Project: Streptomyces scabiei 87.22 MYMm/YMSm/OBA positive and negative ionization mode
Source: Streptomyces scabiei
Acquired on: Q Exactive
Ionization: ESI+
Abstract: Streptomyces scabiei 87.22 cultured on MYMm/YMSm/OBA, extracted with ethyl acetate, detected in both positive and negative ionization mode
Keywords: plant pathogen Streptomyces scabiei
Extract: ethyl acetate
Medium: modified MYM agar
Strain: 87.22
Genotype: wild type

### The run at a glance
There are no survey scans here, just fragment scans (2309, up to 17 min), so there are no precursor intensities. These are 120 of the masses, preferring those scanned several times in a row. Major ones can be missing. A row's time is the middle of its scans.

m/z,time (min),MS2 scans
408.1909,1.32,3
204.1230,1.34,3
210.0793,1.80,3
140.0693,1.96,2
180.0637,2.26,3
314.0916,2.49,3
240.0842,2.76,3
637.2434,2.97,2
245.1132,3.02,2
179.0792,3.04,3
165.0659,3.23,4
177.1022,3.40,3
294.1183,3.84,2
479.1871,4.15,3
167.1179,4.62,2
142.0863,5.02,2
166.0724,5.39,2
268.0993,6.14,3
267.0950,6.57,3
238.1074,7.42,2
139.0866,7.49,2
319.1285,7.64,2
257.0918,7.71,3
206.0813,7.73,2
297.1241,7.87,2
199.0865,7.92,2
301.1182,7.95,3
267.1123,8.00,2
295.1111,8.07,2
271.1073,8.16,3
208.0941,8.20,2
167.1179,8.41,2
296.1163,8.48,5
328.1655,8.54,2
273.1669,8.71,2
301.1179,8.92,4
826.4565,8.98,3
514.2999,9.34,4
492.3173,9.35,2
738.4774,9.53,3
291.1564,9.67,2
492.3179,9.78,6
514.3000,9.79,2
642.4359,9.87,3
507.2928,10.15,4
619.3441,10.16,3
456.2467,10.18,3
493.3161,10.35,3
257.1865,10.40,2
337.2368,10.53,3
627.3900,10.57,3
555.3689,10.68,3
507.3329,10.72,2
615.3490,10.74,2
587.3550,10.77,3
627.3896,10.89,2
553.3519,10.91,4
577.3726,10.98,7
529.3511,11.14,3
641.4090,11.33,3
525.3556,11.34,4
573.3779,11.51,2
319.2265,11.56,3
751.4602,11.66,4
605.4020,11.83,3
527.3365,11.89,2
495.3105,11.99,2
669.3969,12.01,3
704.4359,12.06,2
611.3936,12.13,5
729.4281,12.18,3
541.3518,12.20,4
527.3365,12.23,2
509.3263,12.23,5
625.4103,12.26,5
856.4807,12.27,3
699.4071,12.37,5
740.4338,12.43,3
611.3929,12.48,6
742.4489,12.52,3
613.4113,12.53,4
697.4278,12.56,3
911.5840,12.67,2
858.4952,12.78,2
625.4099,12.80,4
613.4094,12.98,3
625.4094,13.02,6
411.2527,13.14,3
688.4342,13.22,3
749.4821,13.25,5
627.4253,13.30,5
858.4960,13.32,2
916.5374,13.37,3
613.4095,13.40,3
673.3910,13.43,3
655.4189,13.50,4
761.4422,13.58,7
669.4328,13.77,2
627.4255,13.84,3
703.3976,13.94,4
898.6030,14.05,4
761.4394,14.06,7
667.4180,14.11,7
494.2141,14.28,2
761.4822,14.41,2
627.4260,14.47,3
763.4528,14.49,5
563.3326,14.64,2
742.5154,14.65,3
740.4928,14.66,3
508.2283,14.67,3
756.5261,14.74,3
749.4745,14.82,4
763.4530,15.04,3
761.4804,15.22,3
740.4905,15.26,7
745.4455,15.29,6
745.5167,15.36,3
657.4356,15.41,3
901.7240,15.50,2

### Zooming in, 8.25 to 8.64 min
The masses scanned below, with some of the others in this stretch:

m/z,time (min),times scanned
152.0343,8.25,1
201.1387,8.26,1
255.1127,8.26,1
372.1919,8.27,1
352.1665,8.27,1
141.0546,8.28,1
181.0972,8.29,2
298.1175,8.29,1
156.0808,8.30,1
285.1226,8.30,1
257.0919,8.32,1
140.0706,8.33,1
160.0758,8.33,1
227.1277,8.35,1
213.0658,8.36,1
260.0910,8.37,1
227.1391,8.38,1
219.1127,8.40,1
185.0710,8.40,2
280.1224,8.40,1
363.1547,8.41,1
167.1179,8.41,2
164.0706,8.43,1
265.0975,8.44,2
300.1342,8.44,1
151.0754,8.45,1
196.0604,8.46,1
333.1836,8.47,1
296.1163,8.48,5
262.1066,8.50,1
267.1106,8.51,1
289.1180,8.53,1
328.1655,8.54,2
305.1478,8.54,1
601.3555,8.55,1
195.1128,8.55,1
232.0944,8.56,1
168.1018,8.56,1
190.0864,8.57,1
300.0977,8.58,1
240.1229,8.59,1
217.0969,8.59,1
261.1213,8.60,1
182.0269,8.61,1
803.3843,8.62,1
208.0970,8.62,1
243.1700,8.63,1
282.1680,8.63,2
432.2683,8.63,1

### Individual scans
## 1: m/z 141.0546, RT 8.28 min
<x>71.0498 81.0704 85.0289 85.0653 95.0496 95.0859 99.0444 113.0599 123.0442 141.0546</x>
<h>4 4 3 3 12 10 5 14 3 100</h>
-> C7H9O3+; most likely C7H8O3 as [M+H]+. No structure assigned.
Fragment ions:
- 71.0498: C4H7O+ loss of C3H2O2
- 85.0289: C4H5O2+ loss of C3H4O
- 85.0653: C5H9O+ loss of C2O2
- 95.0496: C6H7O+ loss of CH2O2
- 99.0444: C5H7O2+ loss of C2H2O
- 113.0599: C6H9O2+ loss of CO
- 123.0442: C7H7O2+ loss of H2O
- 141.0546: precursor

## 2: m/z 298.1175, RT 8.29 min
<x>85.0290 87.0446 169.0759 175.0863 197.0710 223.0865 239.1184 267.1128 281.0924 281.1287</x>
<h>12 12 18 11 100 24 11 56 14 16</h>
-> Likely calcium adduct ion: CaC10H23N2O4Na+.

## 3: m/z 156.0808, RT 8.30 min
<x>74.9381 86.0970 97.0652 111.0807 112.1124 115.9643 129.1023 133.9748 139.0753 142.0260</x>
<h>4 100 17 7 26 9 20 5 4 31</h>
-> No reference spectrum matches. No confident formula.

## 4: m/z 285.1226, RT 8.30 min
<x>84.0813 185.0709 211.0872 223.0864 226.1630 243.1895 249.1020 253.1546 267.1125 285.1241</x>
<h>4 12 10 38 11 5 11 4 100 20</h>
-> C16H17N2O3+; most likely C16H16N2O3 as [M+H]+. No structure assigned.
Fragment ions:
- 185.0709: C11H9N2O+
- 211.0872: C13H11N2O+ loss of C3H6O2
- 223.0864: C14H11N2O+ loss of C2H6O2
- 249.1020: C16H13N2O+ loss of 2 H2O
- 267.1125: C16H15N2O2+ loss of H2O
- 285.1241: precursor

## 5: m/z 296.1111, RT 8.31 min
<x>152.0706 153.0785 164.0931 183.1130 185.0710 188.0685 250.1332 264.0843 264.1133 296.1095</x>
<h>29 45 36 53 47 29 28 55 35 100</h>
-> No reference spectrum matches. No confident formula. Mass differences fit CH4O to 264.0843. Small ions: 164.0931 C7H10N5+, 152.0706 C8H10NO2+.

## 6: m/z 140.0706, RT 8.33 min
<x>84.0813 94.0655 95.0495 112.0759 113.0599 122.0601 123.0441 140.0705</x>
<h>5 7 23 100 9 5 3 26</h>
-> The ion is C7H10NO2+. This scan alone may not settle the call.
Fragment ions:
- 84.0813: C5H10N+ loss of C2O2
- 94.0655: C6H8N+ loss of CH2O2
- 95.0495: C6H7O+ loss of CH3NO
- 112.0759: C6H10NO+ loss of CO
- 113.0599: C6H9O2+ loss of HCN
- 122.0601: C7H8NO+ loss of H2O
- 140.0705: precursor

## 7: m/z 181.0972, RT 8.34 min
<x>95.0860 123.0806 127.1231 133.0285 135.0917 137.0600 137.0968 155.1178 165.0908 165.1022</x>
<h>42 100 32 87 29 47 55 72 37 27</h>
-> Tentative composition C9H13N2O2+.

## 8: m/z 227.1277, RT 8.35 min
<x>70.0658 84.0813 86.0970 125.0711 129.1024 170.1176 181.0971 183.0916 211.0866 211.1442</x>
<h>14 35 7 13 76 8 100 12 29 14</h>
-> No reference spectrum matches. No confident formula. Small ions: 170.1176 C9H16NO2+, 86.0970 C5H12N+, 84.0813 C5H10N+.

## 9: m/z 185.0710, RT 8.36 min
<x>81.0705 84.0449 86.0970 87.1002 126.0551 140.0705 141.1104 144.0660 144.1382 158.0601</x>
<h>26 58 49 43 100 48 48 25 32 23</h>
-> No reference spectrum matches. No confident formula. Mass differences fit HCN to 158.0601. Small ions: 84.0449 C4H6NO+, 81.0705 C6H9+.

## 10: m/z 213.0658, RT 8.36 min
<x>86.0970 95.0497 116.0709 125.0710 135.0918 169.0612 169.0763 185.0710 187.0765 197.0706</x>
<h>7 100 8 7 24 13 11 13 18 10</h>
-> Tentative composition C12H9N2O2+. This spectrum alone may not be enough to confirm it.

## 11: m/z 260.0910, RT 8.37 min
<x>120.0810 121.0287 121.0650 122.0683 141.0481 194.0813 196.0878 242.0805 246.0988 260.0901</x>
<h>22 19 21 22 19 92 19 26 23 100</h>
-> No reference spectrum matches. Candidate ion formulas, none certain: C14H14NO4+, score 0.78. If right, neutral C14H13NO4, [M+H]+. If C14H14NO4+: fragments: 194.0813 C10H12NO3+, 121.0650 C8H9O+, 121.0287 C7H5O2+, 120.0810 C8H10N+. Mass differences fit H2O to 242.0805.

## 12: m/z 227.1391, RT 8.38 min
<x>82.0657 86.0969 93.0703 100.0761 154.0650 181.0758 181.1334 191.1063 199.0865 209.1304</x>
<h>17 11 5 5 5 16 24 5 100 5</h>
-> The ion is C11H19N2O3+. This scan alone may not settle the call.

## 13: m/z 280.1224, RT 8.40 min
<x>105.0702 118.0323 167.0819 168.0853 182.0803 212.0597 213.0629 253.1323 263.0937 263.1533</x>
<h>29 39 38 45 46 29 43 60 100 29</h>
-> Likely calcium adduct ion: CaC14H21N2Na+.

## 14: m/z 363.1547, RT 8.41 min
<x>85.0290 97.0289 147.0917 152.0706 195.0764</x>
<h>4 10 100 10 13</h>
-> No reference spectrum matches. Candidate ion formulas, none certain: C18H23N2O6+, score 0.85. If right, neutral C18H22N2O6, [M+H]+. If C18H23N2O6+: assigned product ions: 195.0764 C9H11N2O3+, 152.0706 C8H10NO2+, 147.0917 C9H11N2+, 97.0289 C5H5O2+.

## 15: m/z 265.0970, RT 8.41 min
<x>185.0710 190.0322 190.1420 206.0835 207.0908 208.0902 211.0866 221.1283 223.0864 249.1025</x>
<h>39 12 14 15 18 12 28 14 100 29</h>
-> C16H13N2O2+; most likely C16H12N2O2 as [M+H]+. No structure assigned.
Fragment ions:
- 185.0710: C11H9N2O+ loss of C5H4O
- 206.0835: C14H10N2+•
- 211.0866: C13H11N2O+ loss of C3H2O
- 223.0864: C14H11N2O+ loss of C2H2O

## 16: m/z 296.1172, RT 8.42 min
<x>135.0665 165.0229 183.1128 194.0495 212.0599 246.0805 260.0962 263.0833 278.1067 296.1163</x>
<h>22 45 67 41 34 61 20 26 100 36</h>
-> Tentative composition C12H18N5O2S+.
Fragment ions:
- 135.0665: C6H7N4+
- 165.0229: C6H5N4S+
- 183.1128: C9H15N2O2+
- 194.0495: C7H8N5S+
- 212.0599: C7H10N5OS+ loss of C5H8O
- 246.0805: C11H12N5S+
- 260.0962: C12H14N5S+ loss of 2 H2O
- 263.0833: C11H13N5OS+•
- 278.1067: C12H16N5OS+ loss of H2O
- 296.1163: precursor

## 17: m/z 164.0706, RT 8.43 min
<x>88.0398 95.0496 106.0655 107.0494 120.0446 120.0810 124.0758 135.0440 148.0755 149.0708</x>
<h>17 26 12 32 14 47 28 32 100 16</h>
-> Tentative composition C9H10NO2+.
Fragment ions:
- 88.0398: C3H6NO2+ loss of C6H4
- 95.0496: C6H7O+ loss of C3H3NO
- 106.0655: C7H8N+ loss of C2H2O2
- 107.0494: C7H7O+ loss of C2H3NO
- 120.0446: C7H6NO+ loss of C2H4O
- 120.0810: C8H10N+ loss of CO2
- 135.0440: C8H7O2+ loss of CH3N

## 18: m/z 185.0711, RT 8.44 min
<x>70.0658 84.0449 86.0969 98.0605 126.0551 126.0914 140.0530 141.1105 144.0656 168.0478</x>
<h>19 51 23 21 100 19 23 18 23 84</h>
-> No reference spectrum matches. No confident formula. Small ions: 84.0449 C4H6NO+.

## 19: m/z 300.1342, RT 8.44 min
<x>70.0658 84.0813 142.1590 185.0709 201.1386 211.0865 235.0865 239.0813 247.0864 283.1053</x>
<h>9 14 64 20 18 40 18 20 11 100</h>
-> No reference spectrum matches. No confident formula. Small ions: 142.1590 C9H20N+, 84.0813 C5H10N+.

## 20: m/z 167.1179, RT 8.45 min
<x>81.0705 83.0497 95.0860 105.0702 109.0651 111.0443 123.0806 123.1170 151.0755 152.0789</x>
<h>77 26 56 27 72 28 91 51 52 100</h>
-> The ion is C9H15N2O+. This scan alone may not settle the call.
Fragment ions:
- 81.0705: C6H9+ loss of C3H6N2O
- 83.0497: C5H7O+ loss of C4H8N2
- 95.0860: C7H11+ loss of C2H4N2O
- 105.0702: C8H9+ loss of CH6N2O
- 109.0651: C7H9O+ loss of C2H6N2
- 123.0806: C8H11O+ loss of CH4N2

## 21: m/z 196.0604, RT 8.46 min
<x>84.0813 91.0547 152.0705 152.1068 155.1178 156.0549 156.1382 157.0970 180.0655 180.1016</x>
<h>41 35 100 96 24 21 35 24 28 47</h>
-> C9H10NO4+; most likely C9H9NO4 as [M+H]+. No structure assigned. Much of the strong signal is not assigned to this ion.

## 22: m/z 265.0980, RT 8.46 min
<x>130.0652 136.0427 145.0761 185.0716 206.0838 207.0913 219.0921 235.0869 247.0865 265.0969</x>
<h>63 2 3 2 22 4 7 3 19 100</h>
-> C16H13N2O2+; most likely C16H12N2O2 as [M+H]+. No structure assigned.
Fragment ions:
- 130.0652: C9H8N+
- 145.0761: C9H9N2+
- 206.0838: C14H10N2+•
- 207.0913: C14H11N2+ loss of C2H2O2
- 219.0921: C15H11N2+ loss of CH2O2
- 235.0869: C15H11N2O+ loss of CH2O
- 247.0865: C16H11N2O+ loss of H2O
- 265.0969: precursor
Ranked candidates for C16H12N2O2 [M+H]+:
- Perlolyrine, OCc1ccc(-c2nccc3c2[nH]c2ccccc23)o1, p=0.35
- O=Cc1ccc2n(c1=O)CCc1c-2[nH]c2ccccc12, p=0.04
- OCc1ccc(-c2nccc3[nH]c4ccccc4c23)o1, p=0.03
- not listed, p=0.58

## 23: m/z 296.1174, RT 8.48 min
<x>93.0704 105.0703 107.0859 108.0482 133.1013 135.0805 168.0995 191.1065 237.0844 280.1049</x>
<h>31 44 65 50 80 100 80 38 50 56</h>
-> Tentative composition C12H18N5O2S+. This scan alone may not settle the call.
Fragment ions:
- 93.0704: C7H9+
- 105.0703: C8H9+
- 107.0859: C8H11+
- 108.0482: C3H10NOS+
- 135.0805: C9H11O+
- 191.1065: C10H13N3O+•

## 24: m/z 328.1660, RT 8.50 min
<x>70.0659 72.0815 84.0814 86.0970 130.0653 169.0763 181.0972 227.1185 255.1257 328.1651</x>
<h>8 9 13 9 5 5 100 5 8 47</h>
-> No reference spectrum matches. Candidate ion formulas, none certain: C18H22N3O3+, score 0.77. If right, neutral C18H21N3O3, [M+H]+. If C18H22N3O3+: assigned product ions: 227.1185 C14H15N2O+, 181.0972 C9H13N2O2+, 169.0763 C11H9N2+, 130.0653 C9H8N+, 86.0970 C5H12N+, 84.0814 C5H10N+, 72.0815 C4H10N+, 70.0659 C4H8N+.

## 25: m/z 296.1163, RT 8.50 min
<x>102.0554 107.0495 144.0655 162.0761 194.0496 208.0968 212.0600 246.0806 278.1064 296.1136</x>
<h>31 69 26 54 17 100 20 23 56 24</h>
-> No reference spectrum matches. Candidate ion formulas, none certain: C11H22NO6S+, score 0.39. Mass differences fit H2O to 278.1064. Small ions: 162.0761 C6H12NO4+, 144.0655 C6H10NO3+, 107.0495 C7H7O+, 102.0554 C4H8NO2+.

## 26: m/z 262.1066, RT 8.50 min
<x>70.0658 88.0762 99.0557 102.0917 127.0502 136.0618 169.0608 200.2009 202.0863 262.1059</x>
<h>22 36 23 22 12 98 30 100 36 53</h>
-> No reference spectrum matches. No confident formula. Mass differences fit C2H4O2 to 202.0863. Small ions: 136.0618 C5H6N5+, 127.0502 C5H7N2O2+, 102.0917 C5H12NO+, 99.0557 C4H7N2O+, 88.0762 C4H10NO+.

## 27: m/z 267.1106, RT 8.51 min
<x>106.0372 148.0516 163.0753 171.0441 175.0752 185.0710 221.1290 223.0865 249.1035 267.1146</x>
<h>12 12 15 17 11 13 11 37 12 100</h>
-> Likely calcium adduct ion: CaC7H21N3O5+.

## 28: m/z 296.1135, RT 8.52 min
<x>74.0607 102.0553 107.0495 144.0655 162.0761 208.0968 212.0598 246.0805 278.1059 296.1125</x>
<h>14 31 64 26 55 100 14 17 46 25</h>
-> Tentative composition C14H18NO6+. This scan alone may not settle the call.
Fragment ions:
- 74.0607: C3H8NO+
- 102.0553: C4H8NO2+
- 107.0495: C7H7O+
- 144.0655: C6H10NO3+
- 162.0761: C6H12NO4+
- 208.0968: C11H14NO3+ loss of C3H4O3
- 296.1125: precursor

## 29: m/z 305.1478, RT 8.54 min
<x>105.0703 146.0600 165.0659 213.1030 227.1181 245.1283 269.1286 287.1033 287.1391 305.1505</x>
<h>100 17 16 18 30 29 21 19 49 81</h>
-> Reads as metal adduct ion.

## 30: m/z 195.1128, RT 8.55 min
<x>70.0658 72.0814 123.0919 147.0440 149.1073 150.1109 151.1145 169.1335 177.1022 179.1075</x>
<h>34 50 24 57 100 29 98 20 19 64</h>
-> Tentative composition C10H15N2O2+.
Fragment ions:
- 70.0658: C4H8N+
- 72.0814: C4H10N+
- 123.0919: C7H11N2+ loss of C3H4O2
- 149.1073: C9H13N2+ loss of CH2O2
- 177.1022: C10H13N2O+ loss of H2O

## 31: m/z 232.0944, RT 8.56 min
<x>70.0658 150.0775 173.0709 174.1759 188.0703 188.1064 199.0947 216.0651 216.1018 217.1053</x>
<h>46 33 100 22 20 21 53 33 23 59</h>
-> Tentative composition C11H15NNaO3+. Another ion of the same compound would help confirm this. Much of the strong signal is not assigned to this ion.

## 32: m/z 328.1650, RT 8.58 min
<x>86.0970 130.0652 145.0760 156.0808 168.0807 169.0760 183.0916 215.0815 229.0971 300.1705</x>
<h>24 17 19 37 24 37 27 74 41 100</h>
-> Likely calcium adduct ion: CaC12H29N2O4Na+.

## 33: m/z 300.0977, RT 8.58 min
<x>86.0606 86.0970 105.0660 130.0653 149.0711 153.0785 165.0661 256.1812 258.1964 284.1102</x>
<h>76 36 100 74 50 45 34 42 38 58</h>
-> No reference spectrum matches. Candidate ion formulas, none certain: C15H14N3O4+, score 0.70. If right, neutral C15H13N3O4, [M+H]+. If C15H14N3O4+: assigned ions: 165.0661 C8H9N2O2+, 149.0711 C8H9N2O+, 130.0653 C9H8N+, 86.0606 C4H8NO+.

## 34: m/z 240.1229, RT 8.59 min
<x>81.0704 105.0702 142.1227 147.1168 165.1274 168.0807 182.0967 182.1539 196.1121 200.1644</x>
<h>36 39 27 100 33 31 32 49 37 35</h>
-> Tentative composition C12H18NO4+. This spectrum alone may not be enough to confirm it.
Fragment ions:
- 81.0704: C6H9+
- 105.0702: C8H9+
- 142.1227: C8H16NO+ loss of C4H2O3
- 147.1168: C11H15+ loss of CH3NO4
- 165.1274: C11H17O+ loss of CHNO3
- 168.0807: C12H10N+

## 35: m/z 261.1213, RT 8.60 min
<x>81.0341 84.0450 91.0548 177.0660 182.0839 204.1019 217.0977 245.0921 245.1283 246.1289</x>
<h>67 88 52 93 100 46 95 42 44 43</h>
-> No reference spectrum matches. No confident formula. Small ions: 91.0548 C7H7+, 84.0450 C4H6NO+.

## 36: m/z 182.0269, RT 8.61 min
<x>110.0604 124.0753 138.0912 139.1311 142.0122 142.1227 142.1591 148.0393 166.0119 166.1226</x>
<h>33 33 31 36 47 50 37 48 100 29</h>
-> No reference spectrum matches. No confident formula. Mass differences fit H2S to 148.0393. Small ions: 110.0604 C6H8NO+.

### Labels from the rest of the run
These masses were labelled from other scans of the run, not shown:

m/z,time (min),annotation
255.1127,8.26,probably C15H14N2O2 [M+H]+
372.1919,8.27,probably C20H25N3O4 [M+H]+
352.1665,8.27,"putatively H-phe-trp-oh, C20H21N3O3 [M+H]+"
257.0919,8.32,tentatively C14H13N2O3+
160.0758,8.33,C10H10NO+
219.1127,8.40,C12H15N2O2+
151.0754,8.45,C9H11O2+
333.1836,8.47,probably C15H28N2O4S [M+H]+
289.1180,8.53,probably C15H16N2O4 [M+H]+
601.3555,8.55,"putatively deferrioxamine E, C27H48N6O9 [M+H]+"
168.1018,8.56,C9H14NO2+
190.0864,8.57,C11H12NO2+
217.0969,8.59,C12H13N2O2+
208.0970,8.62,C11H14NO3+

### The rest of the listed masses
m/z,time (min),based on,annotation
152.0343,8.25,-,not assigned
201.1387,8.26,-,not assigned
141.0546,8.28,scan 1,probably C7H8O3 [M+H]+
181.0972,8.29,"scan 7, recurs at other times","tentatively C9H13N2O2+ (perhaps background, or a peak's tail)"
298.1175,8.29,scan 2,probably a calcium adduct ion
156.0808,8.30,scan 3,not assigned
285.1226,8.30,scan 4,probably C16H16N2O3 [M+H]+
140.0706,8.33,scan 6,probably C7H10NO2+
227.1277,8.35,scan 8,not assigned
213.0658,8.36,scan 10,tentatively C12H9N2O2+
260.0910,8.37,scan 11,not assigned
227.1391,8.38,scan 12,probably C11H19N2O3+
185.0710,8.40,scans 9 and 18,not assigned
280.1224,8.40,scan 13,probably a calcium adduct ion
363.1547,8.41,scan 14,not assigned
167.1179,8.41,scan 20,probably C9H15N2O+
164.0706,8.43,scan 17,tentatively C9H10NO2+
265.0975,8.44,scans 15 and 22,probably C16H12N2O2 [M+H]+
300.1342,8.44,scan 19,not assigned
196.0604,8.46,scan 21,probably C9H9NO4 [M+H]+ (the spectrum may be mixed)
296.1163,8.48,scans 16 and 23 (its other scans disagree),tentatively C12H18N5O2S+
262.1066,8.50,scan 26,not assigned
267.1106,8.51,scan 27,probably a calcium adduct ion
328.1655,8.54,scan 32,probably a calcium adduct ion
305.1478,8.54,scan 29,probably a metal adduct ion
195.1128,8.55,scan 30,tentatively C10H15N2O2+
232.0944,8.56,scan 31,tentatively C11H15NNaO3+ (the spectrum may be mixed)
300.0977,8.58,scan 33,not assigned
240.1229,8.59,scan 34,tentatively C12H18NO4+
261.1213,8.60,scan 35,not assigned
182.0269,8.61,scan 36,not assigned
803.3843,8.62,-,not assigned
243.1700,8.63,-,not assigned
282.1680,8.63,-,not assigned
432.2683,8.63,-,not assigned